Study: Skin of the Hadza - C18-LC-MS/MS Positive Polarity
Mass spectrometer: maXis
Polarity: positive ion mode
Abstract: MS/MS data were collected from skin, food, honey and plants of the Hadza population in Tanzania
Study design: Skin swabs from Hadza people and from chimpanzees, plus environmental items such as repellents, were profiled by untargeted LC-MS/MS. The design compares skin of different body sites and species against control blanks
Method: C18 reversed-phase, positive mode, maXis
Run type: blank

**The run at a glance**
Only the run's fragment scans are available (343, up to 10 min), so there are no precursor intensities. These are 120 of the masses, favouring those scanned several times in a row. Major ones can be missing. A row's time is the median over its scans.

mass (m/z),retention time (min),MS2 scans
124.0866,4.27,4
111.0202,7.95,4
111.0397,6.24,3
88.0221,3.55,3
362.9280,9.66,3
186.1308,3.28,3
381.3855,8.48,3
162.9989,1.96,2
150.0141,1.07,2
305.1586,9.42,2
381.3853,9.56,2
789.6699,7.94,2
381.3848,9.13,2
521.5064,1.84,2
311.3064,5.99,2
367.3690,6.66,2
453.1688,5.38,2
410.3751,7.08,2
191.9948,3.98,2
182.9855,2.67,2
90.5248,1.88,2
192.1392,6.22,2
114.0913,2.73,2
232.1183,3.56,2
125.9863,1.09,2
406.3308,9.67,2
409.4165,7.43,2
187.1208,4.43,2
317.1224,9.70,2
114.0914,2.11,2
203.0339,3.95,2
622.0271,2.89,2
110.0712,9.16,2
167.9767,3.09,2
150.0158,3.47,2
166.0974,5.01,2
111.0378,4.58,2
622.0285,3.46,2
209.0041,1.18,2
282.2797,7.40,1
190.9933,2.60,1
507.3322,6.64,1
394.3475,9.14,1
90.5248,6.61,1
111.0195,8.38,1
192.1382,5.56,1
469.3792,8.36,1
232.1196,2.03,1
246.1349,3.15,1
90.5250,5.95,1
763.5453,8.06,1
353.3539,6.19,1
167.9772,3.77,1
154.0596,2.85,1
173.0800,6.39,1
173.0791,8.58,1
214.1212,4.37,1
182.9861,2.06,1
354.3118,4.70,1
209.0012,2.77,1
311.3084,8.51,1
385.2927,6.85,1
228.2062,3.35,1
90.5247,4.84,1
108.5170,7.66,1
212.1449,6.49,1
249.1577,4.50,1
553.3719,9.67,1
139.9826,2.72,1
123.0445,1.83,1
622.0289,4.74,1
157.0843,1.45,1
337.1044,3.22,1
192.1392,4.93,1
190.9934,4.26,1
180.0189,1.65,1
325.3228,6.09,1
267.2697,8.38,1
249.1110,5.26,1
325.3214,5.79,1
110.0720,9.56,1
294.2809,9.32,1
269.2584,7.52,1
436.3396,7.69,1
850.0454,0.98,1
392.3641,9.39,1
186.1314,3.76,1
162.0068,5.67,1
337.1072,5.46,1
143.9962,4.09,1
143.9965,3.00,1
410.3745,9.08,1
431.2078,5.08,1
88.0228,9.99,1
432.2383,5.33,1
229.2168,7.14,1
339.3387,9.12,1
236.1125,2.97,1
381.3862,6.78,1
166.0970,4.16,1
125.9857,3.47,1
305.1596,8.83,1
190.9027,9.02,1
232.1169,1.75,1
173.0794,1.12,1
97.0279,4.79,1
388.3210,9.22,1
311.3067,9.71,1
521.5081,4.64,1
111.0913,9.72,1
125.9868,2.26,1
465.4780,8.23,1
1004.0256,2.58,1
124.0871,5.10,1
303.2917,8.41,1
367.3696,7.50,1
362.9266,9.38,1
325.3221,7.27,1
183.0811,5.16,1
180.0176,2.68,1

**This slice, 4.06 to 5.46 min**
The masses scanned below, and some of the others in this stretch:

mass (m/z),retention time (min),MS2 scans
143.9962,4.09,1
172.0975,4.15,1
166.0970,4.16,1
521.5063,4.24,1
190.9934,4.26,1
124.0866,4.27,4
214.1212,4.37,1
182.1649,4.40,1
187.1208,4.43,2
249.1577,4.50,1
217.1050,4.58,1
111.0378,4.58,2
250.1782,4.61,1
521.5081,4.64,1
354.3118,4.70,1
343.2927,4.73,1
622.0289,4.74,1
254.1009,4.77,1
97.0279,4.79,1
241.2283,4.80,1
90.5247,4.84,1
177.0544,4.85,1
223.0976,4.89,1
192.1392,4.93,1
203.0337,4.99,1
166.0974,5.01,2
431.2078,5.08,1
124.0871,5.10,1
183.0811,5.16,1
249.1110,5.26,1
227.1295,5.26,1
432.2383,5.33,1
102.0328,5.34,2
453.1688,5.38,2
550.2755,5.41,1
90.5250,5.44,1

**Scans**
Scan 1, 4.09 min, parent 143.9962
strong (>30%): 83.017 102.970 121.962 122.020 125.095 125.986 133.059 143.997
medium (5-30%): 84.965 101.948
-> Likely inorganic or metal-containing ion. A better scan would help confirm this. (p = 0.73)

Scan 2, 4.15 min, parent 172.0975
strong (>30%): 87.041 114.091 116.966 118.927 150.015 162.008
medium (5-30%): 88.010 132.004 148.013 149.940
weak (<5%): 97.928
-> Tentative composition C8H14NO3+. Much of the strong signal is not assigned to this ion.

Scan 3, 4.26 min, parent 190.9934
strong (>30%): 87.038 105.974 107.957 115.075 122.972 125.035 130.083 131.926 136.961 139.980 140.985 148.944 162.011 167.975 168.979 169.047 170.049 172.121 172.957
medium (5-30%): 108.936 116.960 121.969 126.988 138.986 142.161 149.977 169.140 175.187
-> Neutral losses: 3 H2O to 136.961.

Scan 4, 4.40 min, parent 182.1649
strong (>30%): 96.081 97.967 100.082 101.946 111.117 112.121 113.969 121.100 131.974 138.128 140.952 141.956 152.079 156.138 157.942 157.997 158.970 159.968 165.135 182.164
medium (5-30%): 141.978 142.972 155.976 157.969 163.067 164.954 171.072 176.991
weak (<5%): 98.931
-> Not annotated.

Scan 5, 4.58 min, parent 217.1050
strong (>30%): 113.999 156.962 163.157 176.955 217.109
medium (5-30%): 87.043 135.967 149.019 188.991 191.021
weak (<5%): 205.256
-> Unknown.

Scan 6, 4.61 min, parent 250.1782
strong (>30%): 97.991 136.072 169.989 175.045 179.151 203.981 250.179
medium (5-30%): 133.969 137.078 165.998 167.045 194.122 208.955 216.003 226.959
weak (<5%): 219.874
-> Tentative composition C13H25NNaO2+. This ion alone may not settle the call. Much of the strong signal is not assigned to this ion.

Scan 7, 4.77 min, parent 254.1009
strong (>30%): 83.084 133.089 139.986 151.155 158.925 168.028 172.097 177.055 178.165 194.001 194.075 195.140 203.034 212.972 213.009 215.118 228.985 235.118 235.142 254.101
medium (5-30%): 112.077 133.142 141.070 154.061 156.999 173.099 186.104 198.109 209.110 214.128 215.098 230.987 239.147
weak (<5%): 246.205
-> Not annotated.

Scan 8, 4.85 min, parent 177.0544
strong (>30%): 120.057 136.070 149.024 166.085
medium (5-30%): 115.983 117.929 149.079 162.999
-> The ion is C10H9O3+. A better scan would help confirm this. Much of the strong signal is not assigned to this ion.

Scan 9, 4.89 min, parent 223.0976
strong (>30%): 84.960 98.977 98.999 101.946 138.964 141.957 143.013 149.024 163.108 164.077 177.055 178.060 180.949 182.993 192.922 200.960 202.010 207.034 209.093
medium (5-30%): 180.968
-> C12H15O4+; most likely C12H14O4 as [M+H]+. No structure assigned. Much of the strong signal is not assigned to this ion.

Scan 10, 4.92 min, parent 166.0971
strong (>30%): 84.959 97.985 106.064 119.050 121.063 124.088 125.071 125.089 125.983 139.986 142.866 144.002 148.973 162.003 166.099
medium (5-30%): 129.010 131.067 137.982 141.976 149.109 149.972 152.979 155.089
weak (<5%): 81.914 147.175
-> Tentative composition C8H12N3O+. A better scan would help confirm this. Much of the strong signal is not assigned to this ion.

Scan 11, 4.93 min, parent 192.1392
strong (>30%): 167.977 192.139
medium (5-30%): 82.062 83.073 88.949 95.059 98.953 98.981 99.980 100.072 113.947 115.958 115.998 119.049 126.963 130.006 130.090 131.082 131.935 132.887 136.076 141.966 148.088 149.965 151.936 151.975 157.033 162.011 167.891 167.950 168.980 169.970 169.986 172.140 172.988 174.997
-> Tentative composition C12H18NO+. Much of the strong signal is not assigned to this ion.

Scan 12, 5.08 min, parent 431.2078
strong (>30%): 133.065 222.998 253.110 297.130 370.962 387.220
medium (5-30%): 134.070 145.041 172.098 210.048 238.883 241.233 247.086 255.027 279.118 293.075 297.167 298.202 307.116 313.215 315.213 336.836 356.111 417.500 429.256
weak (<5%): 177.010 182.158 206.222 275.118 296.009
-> Tentative composition C24H31O7+. Much of the strong signal is not assigned to this ion.

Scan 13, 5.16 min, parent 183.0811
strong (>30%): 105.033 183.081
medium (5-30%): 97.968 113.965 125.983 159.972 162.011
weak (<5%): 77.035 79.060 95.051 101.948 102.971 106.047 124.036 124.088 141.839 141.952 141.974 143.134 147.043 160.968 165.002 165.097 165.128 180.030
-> Tentatively Benzophenone, O=C(c1ccccc1)c1ccccc1 or a related isomer (C13H10O, [M+H]+).

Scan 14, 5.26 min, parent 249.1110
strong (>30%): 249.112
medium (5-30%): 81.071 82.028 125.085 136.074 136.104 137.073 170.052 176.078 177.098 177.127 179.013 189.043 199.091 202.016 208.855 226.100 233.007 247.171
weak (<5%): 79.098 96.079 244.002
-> Tentative composition C12H18NaO4+. This ion alone may not settle the call.

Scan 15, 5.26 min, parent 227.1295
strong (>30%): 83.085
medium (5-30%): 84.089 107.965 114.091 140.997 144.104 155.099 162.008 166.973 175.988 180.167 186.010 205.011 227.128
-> Formula candidates: C13H15N4+ 0.11.

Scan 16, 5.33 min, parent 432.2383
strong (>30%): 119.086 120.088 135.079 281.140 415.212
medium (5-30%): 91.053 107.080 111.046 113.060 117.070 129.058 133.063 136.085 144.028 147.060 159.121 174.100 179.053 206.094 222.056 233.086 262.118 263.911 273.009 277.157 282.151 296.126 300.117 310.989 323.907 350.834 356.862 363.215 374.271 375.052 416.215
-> Tentative composition C24H34NO6+.

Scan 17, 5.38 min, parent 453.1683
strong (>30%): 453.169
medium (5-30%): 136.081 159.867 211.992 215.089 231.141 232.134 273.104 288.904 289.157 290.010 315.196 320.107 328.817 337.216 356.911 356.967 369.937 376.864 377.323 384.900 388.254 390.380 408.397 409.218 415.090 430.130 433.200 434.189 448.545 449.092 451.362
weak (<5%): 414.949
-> Tentative composition C24H30KO6+. This ion alone may not settle the call.

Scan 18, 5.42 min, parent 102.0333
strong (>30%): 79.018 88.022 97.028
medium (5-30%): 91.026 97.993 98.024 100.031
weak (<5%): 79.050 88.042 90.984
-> Unknown.

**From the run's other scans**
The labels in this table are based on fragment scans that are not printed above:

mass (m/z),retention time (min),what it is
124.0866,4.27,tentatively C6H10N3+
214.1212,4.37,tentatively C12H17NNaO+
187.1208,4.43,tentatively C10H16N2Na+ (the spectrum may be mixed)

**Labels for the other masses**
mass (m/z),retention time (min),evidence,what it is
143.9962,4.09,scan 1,probably an inorganic or metal-containing ion
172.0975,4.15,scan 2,tentatively C8H14NO3+ (the spectrum may be mixed)
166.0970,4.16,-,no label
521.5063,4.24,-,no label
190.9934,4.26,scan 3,no label
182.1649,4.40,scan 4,no label
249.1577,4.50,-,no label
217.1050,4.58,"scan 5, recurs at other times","no label (perhaps background, or a peak's tail)"
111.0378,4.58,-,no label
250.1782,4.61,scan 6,tentatively C13H25NNaO2+ (the spectrum may be mixed)
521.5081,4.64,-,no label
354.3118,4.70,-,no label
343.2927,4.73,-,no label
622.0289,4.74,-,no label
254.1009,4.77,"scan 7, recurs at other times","no label (perhaps background, or a peak's tail)"
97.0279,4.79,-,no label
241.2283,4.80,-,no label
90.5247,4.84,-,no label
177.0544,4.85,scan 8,probably C10H9O3+ (the spectrum may be mixed)
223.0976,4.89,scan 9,probably C12H14O4 [M+H]+ (the spectrum may be mixed)
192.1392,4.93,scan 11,tentatively C12H18NO+ (the spectrum may be mixed)
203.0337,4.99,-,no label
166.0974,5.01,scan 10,tentatively C8H12N3O+ (the spectrum may be mixed)
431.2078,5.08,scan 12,tentatively C24H31O7+ (the spectrum may be mixed)
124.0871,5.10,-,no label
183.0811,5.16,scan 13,"tentatively Benzophenone or an isomer, C13H10O [M+H]+, usually a lab contaminant"
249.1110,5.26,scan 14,tentatively C12H18NaO4+
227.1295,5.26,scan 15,no label
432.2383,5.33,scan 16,tentatively C24H34NO6+
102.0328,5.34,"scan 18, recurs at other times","no label (perhaps background, or a peak's tail)"
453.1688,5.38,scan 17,tentatively C24H30KO6+
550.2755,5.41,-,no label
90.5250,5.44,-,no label